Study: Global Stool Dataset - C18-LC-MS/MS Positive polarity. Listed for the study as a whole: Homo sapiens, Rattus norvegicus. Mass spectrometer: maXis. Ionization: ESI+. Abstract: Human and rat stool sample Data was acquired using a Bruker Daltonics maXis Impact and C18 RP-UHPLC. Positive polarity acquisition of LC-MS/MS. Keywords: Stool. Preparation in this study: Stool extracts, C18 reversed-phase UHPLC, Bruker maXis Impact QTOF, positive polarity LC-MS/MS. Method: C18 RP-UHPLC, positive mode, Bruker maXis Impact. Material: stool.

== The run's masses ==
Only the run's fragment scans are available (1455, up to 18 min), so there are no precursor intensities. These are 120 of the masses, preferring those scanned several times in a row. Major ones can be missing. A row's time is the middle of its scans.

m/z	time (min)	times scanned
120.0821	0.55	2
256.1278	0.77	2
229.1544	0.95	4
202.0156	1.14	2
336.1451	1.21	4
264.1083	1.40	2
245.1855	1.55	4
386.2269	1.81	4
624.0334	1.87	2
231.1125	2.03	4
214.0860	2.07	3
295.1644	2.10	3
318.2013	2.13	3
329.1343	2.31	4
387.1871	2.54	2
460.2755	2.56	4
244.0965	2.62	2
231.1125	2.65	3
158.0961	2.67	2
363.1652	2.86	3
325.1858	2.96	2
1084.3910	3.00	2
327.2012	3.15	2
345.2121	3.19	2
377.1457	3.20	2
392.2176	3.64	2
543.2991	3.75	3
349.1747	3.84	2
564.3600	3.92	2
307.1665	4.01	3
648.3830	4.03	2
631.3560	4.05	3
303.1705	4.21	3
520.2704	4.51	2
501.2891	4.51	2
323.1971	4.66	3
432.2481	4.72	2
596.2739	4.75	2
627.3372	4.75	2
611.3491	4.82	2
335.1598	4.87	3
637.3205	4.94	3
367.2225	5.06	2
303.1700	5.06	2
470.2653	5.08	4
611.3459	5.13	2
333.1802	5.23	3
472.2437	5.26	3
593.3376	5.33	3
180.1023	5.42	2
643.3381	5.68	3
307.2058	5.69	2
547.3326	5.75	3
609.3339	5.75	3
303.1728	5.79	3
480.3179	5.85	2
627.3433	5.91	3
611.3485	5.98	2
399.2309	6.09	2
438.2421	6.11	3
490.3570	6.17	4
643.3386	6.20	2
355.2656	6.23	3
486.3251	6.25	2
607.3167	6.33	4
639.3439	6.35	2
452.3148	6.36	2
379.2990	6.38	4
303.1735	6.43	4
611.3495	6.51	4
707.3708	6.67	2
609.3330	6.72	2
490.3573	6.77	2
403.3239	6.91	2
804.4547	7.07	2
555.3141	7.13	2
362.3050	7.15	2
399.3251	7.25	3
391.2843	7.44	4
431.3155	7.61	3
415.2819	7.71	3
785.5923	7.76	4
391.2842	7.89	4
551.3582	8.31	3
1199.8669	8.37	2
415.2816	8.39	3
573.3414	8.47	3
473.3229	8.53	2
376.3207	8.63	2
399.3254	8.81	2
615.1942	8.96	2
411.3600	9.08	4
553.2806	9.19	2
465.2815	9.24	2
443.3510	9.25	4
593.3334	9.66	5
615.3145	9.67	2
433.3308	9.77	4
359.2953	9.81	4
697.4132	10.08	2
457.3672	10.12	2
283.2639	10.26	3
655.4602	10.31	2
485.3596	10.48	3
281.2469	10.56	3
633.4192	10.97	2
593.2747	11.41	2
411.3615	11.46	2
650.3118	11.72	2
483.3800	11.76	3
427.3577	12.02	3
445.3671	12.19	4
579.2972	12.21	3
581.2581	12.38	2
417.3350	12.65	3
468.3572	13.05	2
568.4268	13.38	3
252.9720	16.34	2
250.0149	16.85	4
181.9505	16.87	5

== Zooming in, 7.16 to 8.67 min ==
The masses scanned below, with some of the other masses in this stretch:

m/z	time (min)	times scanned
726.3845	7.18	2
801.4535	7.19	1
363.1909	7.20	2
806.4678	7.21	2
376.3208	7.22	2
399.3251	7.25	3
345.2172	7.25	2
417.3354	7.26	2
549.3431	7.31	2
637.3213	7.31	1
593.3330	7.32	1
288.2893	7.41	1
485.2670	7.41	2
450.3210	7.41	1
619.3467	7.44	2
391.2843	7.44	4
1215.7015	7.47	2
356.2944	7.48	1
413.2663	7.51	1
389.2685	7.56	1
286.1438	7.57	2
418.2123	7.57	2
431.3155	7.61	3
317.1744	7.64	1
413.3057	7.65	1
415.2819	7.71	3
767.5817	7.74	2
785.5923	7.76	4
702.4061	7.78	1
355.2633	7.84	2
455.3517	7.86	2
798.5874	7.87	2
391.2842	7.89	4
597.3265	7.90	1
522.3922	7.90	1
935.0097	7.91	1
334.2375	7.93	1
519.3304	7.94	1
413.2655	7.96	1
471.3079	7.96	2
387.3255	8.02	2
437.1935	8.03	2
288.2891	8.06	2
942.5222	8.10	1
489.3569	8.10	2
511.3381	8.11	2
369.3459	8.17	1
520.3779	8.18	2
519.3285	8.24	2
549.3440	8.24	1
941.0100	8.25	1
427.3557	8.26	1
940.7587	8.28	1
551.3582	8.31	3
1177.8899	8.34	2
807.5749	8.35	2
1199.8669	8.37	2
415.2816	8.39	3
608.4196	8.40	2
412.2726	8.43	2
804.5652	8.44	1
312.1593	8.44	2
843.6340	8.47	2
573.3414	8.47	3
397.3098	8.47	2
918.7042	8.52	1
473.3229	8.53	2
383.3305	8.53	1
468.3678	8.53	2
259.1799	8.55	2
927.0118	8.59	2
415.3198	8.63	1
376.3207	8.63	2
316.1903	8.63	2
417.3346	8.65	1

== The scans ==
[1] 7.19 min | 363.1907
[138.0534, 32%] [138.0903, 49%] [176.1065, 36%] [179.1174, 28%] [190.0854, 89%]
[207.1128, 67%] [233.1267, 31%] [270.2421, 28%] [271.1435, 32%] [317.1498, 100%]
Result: Best ion formula, uncertain: C19H27N2O5+.
Peak formulas, by exact mass: 138.0903 C8H12NO+; 176.1065 C11H14NO+; 179.1174 C10H15N2O+; 190.0854 C11H12NO2+; 207.1128 C11H15N2O2+; 271.1435 C16H19N2O2+; 317.1498 C17H21N2O4+

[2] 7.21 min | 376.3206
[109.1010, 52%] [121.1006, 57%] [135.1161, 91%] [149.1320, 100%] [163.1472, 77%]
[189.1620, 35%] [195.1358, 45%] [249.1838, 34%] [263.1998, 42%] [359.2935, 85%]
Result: Ion formula C24H42NO2+; adduct and structure open. Likely class: Steroids and steroid derivatives.
Peak formulas, by exact mass: 109.1010 C8H13+; 121.1006 C9H13+; 135.1161 C10H15+; 149.1320 C11H17+; 163.1472 C12H19+; 249.1838 C16H25O2+; 263.1998 C17H27O2+; 359.2935 C24H39O2+

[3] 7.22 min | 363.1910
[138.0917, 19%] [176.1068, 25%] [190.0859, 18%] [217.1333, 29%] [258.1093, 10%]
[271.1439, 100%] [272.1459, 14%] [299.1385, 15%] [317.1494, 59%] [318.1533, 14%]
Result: Best ion formula, uncertain: C19H27N2O5+.
Peak formulas, by exact mass: 138.0917 C8H12NO+; 176.1068 C11H14NO+; 190.0859 C11H12NO2+; 217.1333 C13H17N2O+; 271.1439 C16H19N2O2+; 299.1385 C17H19N2O3+; 317.1494 C17H21N2O4+

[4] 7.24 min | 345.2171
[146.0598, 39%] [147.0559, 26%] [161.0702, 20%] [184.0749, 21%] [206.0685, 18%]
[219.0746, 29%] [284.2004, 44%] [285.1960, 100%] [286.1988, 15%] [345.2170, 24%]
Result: Likely formula C20H28N2O3 ([M+H]+, ion C20H29N2O3+).
Peak formulas, by exact mass: 146.0598 C9H8NO+; 147.0559 C8H7N2O+; 161.0702 C9H9N2O+; 184.0749 C12H10NO+; 206.0685 C10H10N2O3+•; 284.2004 C19H26NO+; 285.1960 C18H25N2O+; 345.2170 C20H29N2O3+ precursor

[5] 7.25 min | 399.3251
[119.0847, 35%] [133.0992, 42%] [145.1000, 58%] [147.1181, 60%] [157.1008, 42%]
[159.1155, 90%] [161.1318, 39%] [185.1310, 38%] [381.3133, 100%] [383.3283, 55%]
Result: Ion formula C27H43O2+; adduct and structure open. Likely class: Steroids and steroid derivatives. This scan alone may not settle the call.
Candidates for C27H46O4 [M+H-2H2O]+, with the chance of each: 3alpha,7alpha,12alpha-trihydroxy-5beta-cholestan-26-al, CC(C=O)CCCC(C)C1CCC2C3C(O)CC4CC(O)CCC4(C)C3CC(O)C12C: 15%; something else: 85%
Peak formulas, by exact mass: 119.0847 C9H11+; 145.1000 C11H13+; 157.1008 C12H13+; 159.1155 C12H15+; 161.1318 C12H17+; 381.3133 C27H41O+

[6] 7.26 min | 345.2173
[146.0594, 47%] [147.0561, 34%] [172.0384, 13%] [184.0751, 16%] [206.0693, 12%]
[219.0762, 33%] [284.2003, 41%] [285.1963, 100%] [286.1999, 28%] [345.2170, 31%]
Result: Likely formula C20H28N2O3 ([M+H]+, ion C20H29N2O3+).
Peak formulas, by exact mass: 146.0594 C9H8NO+; 172.0384 C10H6NO2+; 184.0751 C12H10NO+; 219.0762 C11H11N2O3+; 284.2003 C19H26NO+; 285.1963 C18H25N2O+; 345.2170 C20H29N2O3+ precursor

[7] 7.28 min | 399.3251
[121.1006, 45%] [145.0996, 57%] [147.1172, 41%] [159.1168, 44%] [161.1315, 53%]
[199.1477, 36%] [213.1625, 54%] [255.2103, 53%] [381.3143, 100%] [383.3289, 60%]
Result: Likely formula C27H46O4 ([M+H-2H2O]+, ion C27H43O2+). Likely class: Steroids and steroid derivatives.
Candidates for C27H46O4 [M+H-2H2O]+, with the chance of each: 3alpha,7alpha,12alpha-trihydroxy-5beta-cholestan-26-al, CC(C=O)CCCC(C)C1CCC2C3C(O)CC4CC(O)CCC4(C)C3CC(O)C12C: 17%; something else: 83%
Peak formulas, by exact mass: 121.1006 C9H13+; 147.1172 C11H15+; 159.1168 C12H15+; 161.1315 C12H17+; 199.1477 C15H19+; 213.1625 C16H21+; 255.2103 C19H27+; 381.3143 C27H41O+

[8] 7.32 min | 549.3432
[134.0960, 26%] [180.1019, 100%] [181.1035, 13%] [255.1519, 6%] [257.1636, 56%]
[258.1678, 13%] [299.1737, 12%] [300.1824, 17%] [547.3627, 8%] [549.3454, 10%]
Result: Fragments with one fitting formula: 134.0960 C9H12N+. No formula scored well. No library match.

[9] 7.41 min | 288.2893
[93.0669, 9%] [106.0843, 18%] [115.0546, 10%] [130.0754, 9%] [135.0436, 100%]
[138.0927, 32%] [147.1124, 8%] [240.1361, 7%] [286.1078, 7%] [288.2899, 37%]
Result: Best ion formula, uncertain: C17H38NO2+.

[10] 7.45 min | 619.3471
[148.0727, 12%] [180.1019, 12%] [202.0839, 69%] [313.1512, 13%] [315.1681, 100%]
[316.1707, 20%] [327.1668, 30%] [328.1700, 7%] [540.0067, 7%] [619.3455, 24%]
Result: [M+Na]+ of C33H48N4O6, probably Stercobilinogen, CCC1C(=O)NC(Cc2[nH]c(Cc3[nH]c(CC4NC(=O)C(C)C4CC)c(C)c3CCC(=O)O)c(CCC(=O)O)c2C)C1C.
Candidates for C33H48N4O6 [M+Na]+, with the chance of each: Stercobilinogen, CCC1C(=O)NC(Cc2[nH]c(Cc3[nH]c(CC4NC(=O)C(C)C4CC)c(C)c3CCC(=O)O)c(CCC(=O)O)c2C)C1C: 71%; something else: 29%
Peak formulas, by exact mass: 148.0727 C7H11NNaO+; 180.1019 C10H14NO2+; 202.0839 C10H13NNaO2+; 313.1512 C16H22N2NaO3+; 315.1681 C16H24N2NaO3+; 327.1668 C17H24N2NaO3+; 619.3455 C33H48N4NaO6+ precursor

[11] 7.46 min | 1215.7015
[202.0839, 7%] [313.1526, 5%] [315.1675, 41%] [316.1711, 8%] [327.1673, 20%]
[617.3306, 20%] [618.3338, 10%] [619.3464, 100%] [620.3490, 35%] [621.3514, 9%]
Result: Comes out with scan 10, and the two masses fit one molecule, C33H48N4O6, as [M+Na]+ there and [2M+Na]+ here. So this ion is probably C66H96N8NaO12+.

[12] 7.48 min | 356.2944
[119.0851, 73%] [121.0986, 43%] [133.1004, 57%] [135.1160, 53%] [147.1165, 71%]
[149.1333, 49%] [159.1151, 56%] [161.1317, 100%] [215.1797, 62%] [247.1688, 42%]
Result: Tentative formulas, best first: C24H38NO+ 0.79. If right, neutral C24H37NO, [M+H]+. If C24H38NO+: assigned ions: 215.1797 C16H23+, 161.1317 C12H17+, 147.1165 C11H15+, 135.1160 C10H15+, 133.1004 C10H13+, 119.0851 C9H11+. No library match.

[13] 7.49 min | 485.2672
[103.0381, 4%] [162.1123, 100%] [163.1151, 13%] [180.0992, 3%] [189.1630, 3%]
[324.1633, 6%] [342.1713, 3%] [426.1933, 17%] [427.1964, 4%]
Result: Mass differences fit C3H9N to 426.1933. Fragments with one fitting formula: 162.1123 C7H16NO3+. No formula scored well. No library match.

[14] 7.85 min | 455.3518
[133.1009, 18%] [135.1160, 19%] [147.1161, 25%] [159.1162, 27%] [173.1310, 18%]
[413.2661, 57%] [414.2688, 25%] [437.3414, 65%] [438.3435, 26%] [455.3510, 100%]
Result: Ion formula C30H47O3+; adduct and structure open.
Peak formulas, by exact mass: 133.1009 C10H13+; 135.1160 C10H15+; 147.1161 C11H15+; 159.1162 C12H15+; 437.3414 C30H45O2+; 455.3510 C30H47O3+ precursor

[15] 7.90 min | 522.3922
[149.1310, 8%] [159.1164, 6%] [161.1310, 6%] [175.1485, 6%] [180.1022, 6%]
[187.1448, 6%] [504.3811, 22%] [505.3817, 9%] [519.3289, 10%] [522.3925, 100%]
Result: Mass differences fit H2O to 504.3811. Fragments with one fitting formula: 159.1164 C12H15+. No formula scored well. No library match.

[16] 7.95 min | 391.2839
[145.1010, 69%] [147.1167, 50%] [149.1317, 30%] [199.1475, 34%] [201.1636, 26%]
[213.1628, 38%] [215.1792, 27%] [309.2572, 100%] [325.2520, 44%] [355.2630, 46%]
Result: [M+H]+, C24H38O4, CC(CCC(=O)O)C1CCC2C3CCC4CC(O)CCC4(C)C3CC(=O)C12C, 12-Ketolithocholic acid [level 2] Isomers are not excluded.
Peak formulas, by exact mass: 145.1010 C11H13+; 147.1167 C11H15+; 149.1317 C11H17+; 199.1475 C15H19+; 201.1636 C15H21+; 213.1628 C16H21+; 215.1792 C16H23+; 309.2572 C23H33+; 355.2630 C24H35O2+

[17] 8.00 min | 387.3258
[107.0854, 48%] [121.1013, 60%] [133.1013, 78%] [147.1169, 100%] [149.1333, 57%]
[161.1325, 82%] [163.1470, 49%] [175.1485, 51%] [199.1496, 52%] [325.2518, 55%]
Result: Ion formula C26H43O2+; adduct and structure open. Likely class: Steroids and steroid derivatives.
Peak formulas, by exact mass: 107.0854 C8H11+; 121.1013 C9H13+; 133.1013 C10H13+; 147.1169 C11H15+; 161.1325 C12H17+; 163.1470 C12H19+; 175.1485 C13H19+; 325.2518 C23H33O+

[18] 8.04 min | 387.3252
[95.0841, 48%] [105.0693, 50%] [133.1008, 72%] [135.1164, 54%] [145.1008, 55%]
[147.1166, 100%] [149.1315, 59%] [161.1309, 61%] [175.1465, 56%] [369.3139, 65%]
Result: Ion formula C26H43O2+; adduct and structure open. Likely class: Steroids and steroid derivatives.
Peak formulas, by exact mass: 105.0693 C8H9+; 133.1008 C10H13+; 135.1164 C10H15+; 145.1008 C11H13+; 147.1166 C11H15+; 149.1315 C11H17+; 369.3139 C26H41O+

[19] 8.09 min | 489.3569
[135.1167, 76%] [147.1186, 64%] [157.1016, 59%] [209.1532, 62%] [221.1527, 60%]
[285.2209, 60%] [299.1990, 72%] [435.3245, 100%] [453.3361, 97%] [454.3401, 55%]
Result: Ion formula C30H49O5+; adduct and structure open.
Peak formulas, by exact mass: 135.1167 C10H15+; 157.1016 C12H13+; 209.1532 C13H21O2+; 221.1527 C14H21O2+; 285.2209 C20H29O+; 299.1990 C20H27O2+; 435.3245 C30H43O2+; 453.3361 C30H45O3+

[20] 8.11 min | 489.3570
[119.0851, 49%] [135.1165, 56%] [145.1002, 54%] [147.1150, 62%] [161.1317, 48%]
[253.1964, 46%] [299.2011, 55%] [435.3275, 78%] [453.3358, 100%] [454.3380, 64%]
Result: Ion formula C30H49O5+; adduct and structure open.
Peak formulas, by exact mass: 119.0851 C9H11+; 135.1165 C10H15+; 145.1002 C11H13+; 161.1317 C12H17+; 453.3358 C30H45O3+

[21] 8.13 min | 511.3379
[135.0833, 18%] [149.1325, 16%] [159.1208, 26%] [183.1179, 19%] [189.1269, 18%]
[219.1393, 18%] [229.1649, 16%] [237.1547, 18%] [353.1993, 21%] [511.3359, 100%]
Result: Best ion formula, uncertain: C30H48NaO5+. This scan alone may not settle the call.

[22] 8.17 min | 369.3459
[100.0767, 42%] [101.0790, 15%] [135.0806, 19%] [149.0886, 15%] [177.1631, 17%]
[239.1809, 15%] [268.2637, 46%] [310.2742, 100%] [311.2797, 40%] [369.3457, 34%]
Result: Fragments with one fitting formula: 135.0806 C9H11O+. No formula scored well. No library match.

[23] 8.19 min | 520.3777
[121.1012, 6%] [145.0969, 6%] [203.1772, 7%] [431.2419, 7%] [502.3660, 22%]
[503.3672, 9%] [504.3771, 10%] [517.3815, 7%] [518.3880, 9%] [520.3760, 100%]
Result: Best ion formula, uncertain: C34H50NO3+.

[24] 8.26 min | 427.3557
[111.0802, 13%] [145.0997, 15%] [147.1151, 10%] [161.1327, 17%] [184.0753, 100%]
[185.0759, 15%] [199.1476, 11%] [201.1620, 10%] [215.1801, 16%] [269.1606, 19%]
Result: Fragments with one fitting formula: 161.1327 C12H17+, 111.0802 C7H11O+. No formula scored well. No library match.

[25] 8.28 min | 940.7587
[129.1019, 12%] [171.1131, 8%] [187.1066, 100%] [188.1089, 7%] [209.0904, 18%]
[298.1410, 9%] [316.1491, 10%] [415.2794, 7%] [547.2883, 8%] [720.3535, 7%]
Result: Fragments with one fitting formula: 171.1131 C8H15N2O2+, 129.1019 C6H13N2O+. No formula scored well. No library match.

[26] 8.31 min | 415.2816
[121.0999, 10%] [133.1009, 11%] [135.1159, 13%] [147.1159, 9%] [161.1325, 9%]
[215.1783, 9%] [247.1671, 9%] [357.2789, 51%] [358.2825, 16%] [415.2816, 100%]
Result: Ion formula C24H40NaO4+; adduct and structure open. Likely class: Steroids and steroid derivatives. Possibly formed in the source.
Peak formulas, by exact mass: 133.1009 C10H13+; 135.1159 C10H15+; 147.1159 C11H15+; 161.1325 C12H17+; 215.1783 C16H23+; 247.1671 C14H24NaO2+; 357.2789 C24H37O2+; 415.2816 C24H40NaO4+ precursor

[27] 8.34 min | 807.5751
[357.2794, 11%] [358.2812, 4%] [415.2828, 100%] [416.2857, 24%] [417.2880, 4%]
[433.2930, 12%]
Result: Ion formula C48H80NaO8+; adduct and structure open. Likely class: Steroids and steroid derivatives.
Peak formulas, by exact mass: 357.2794 C24H37O2+; 415.2828 C26H39O4+

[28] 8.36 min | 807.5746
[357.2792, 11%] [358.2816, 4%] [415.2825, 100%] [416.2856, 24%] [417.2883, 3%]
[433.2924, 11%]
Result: Ion formula C48H80NaO8+; adduct and structure open. Likely class: Steroids and steroid derivatives.
Peak formulas, by exact mass: 357.2792 C24H37O2+

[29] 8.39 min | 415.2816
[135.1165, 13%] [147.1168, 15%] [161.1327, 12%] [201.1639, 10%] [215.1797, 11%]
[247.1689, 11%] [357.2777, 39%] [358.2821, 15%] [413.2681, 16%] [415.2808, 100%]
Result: Ion formula C24H40NaO4+; adduct and structure open. Likely class: Steroids and steroid derivatives. Possibly formed in the source.
Peak formulas, by exact mass: 135.1165 C10H15+; 147.1168 C11H15+; 161.1327 C12H17+; 201.1639 C15H21+; 215.1797 C16H23+; 247.1689 C16H23O2+; 357.2777 C24H37O2+; 415.2808 C24H40NaO4+ precursor

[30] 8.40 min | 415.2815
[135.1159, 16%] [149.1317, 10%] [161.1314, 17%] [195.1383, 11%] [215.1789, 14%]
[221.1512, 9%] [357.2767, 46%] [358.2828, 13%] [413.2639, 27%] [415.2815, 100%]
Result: Ion formula C24H40NaO4+; adduct and structure open. Likely class: Steroids and steroid derivatives. Possibly formed in the source.
Peak formulas, by exact mass: 135.1159 C10H15+; 149.1317 C11H17+; 161.1314 C12H17+; 195.1383 C12H19O2+; 215.1789 C16H23+; 221.1512 C12H22NaO2+; 415.2815 C24H40NaO4+ precursor

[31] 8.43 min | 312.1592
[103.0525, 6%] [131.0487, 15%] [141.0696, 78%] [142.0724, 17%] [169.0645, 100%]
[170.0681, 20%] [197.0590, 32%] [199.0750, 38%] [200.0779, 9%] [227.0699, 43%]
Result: Ion formula C19H22NO3+; adduct and structure open. Likely class: Benzodioxoles.
Peak formulas, by exact mass: 131.0487 C9H7O+; 141.0696 C11H9+; 169.0645 C12H9O+; 197.0590 C13H9O2+; 199.0750 C13H11O2+; 227.0699 C14H11O3+

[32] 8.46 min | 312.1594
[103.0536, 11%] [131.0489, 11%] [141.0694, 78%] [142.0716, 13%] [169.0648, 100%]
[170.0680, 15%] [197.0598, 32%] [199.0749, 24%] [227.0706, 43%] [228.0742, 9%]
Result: Ion formula C19H22NO3+; adduct and structure open. Likely class: Benzodioxoles.
Peak formulas, by exact mass: 103.0536 C8H7+; 131.0489 C9H7O+; 141.0694 C11H9+; 169.0648 C12H9O+; 197.0598 C13H9O2+; 199.0749 C13H11O2+; 227.0706 C14H11O3+

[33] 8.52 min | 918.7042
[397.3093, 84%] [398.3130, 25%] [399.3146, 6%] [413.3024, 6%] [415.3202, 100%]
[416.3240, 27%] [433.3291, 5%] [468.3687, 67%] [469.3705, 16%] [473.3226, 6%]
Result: Ion formula C54H96NO10+; adduct and structure open. Another ion of the same compound would help confirm this.
Peak formulas, by exact mass: 397.3093 C27H41O2+; 415.3202 C27H43O3+; 433.3291 C27H45O4+; 468.3687 C27H50NO5+

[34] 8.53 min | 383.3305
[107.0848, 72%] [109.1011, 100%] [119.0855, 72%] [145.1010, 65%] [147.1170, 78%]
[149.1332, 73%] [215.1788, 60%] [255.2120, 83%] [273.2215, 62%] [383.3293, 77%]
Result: Ion formula C27H43O+; adduct and structure open. Likely class: Steroids and steroid derivatives.
Candidates for C27H46O3 [M+H-2H2O]+, with the chance of each: Dihydroxycholesterol, CC(CCCC(C)C1CCC2C3CC=C4CC(O)CCC4(C)C3CCC12C)C(O)O: 6%; CC(CCCC(C)C1CCC2C3CC=C4CC(O)CCC4(C)C3CCC12C)COO: 4%; something else: 90%
Peak formulas, by exact mass: 107.0848 C8H11+; 109.1011 C8H13+; 119.0855 C9H11+; 145.1010 C11H13+; 147.1170 C11H15+; 215.1788 C16H23+; 273.2215 C19H29O+; 383.3293 C27H43O+ precursor

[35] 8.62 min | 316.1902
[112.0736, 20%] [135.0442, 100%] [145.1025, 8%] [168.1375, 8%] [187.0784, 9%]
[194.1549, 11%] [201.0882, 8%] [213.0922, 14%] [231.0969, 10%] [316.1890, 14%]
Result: Ion formula C19H26NO3+; adduct and structure open.
Peak formulas, by exact mass: 135.0442 C8H7O2+; 168.1375 C10H18NO+; 316.1890 C19H26NO3+ precursor

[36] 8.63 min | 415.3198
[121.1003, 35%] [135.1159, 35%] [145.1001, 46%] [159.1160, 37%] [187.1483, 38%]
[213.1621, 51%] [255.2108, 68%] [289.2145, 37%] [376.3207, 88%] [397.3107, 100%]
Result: Ion formula C27H43O3+; adduct and structure open.
Peak formulas, by exact mass: 121.1003 C9H13+; 135.1159 C10H15+; 145.1001 C11H13+; 159.1160 C12H15+; 187.1483 C14H19+; 255.2108 C19H27+; 289.2145 C19H29O2+; 397.3107 C27H41O2+

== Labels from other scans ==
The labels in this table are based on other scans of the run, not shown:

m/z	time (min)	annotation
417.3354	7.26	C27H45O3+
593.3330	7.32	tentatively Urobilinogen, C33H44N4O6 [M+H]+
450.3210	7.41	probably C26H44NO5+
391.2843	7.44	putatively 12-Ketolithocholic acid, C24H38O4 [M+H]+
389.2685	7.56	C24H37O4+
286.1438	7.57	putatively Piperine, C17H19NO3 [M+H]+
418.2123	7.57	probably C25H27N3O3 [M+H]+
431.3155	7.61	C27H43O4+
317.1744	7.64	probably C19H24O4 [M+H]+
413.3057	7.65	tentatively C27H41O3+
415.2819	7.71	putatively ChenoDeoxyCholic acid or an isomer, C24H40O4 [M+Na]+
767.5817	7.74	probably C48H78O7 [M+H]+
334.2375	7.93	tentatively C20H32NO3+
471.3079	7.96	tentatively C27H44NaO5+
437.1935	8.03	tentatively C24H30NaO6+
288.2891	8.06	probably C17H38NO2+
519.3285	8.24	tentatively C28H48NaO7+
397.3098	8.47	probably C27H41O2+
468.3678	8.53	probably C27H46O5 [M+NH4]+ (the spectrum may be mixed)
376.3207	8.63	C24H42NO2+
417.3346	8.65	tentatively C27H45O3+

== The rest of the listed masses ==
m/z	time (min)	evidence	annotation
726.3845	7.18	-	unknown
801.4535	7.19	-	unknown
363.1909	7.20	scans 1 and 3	tentatively C19H27N2O5+
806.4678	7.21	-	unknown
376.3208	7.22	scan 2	C24H42NO2+
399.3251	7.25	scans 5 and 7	probably C27H46O4 [M+H-2H2O]+
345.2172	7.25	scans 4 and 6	probably C20H28N2O3 [M+H]+
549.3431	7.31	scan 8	unknown
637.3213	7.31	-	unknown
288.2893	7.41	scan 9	tentatively C17H38NO2+
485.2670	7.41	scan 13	unknown
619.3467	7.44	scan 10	likely Stercobilinogen, C33H48N4O6 [M+Na]+
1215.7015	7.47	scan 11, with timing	probably [2M+Na]+ of the molecule that gives 619.3467 (likely Stercobilinogen)
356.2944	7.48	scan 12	unknown
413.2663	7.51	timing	probably [M+Na]+ of the molecule that gives 391.2843 (putatively 12-Ketolithocholic acid)
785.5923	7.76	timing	probably [2M+H]+ of the molecule that gives 415.2819 (putatively ChenoDeoxyCholic acid or an isomer)
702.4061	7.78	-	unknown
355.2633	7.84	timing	probably [M+H-2H2O]+ of the molecule that gives 391.2842 (putatively 12-Ketolithocholic acid)
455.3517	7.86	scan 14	C30H47O3+
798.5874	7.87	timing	probably [2M+NH4]+ of the molecule that gives 391.2842 (putatively 12-Ketolithocholic acid)
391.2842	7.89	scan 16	putatively 12-Ketolithocholic acid, C24H38O4 [M+H]+
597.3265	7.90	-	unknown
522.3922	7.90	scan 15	unknown
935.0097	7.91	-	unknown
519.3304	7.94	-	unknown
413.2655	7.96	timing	probably [M+Na]+ of the molecule that gives 391.2842 (putatively 12-Ketolithocholic acid)
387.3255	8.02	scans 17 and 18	C26H43O2+
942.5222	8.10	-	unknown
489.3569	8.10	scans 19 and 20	C30H49O5+
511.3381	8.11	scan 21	tentatively C30H48NaO5+
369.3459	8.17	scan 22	unknown
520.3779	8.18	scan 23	tentatively C34H50NO3+
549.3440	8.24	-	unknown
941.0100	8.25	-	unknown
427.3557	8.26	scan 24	unknown
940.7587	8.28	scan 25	unknown
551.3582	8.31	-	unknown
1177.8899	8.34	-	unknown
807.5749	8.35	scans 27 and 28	C48H80NaO8+
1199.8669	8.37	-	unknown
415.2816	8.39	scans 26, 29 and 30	C24H40NaO4+
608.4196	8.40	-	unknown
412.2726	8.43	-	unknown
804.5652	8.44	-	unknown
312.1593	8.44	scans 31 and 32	C19H22NO3+
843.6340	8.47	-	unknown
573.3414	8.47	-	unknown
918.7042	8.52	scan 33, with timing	probably [2M+NH4]+ of the molecule that gives 468.3678 (C27H46O5)
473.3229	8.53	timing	probably [M+Na]+ of the molecule that gives 468.3678 (C27H46O5)
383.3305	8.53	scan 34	C27H43O+
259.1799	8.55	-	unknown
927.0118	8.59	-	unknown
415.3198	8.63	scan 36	C27H43O3+
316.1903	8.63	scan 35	C19H26NO3+

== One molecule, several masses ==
- At 7.44 min, 2 masses probably come from one molecule, likely Stercobilinogen (C33H48N4O6): 619.3467 [M+Na]+ and 1215.7015 [2M+Na]+.
- At 7.44 min, 2 masses probably come from one molecule, putatively 12-Ketolithocholic acid (C24H38O4): 391.2843 [M+H]+ and 413.2663 [M+Na]+.
- At 7.71 min, 2 masses probably come from one molecule, putatively ChenoDeoxyCholic acid or an isomer (C24H40O4): 415.2819 [M+Na]+ and 785.5923 [2M+H]+.
- At 7.89 min, 4 masses probably come from one molecule, putatively 12-Ketolithocholic acid (C24H38O4): 391.2842 [M+H]+, 413.2655 [M+Na]+, 355.2633 [M+H-2H2O]+ and 798.5874 [2M+NH4]+.
- At 8.53 min, 3 masses probably come from one molecule, C27H46O5: 468.3678 [M+NH4]+, 473.3229 [M+Na]+ and 918.7042 [2M+NH4]+.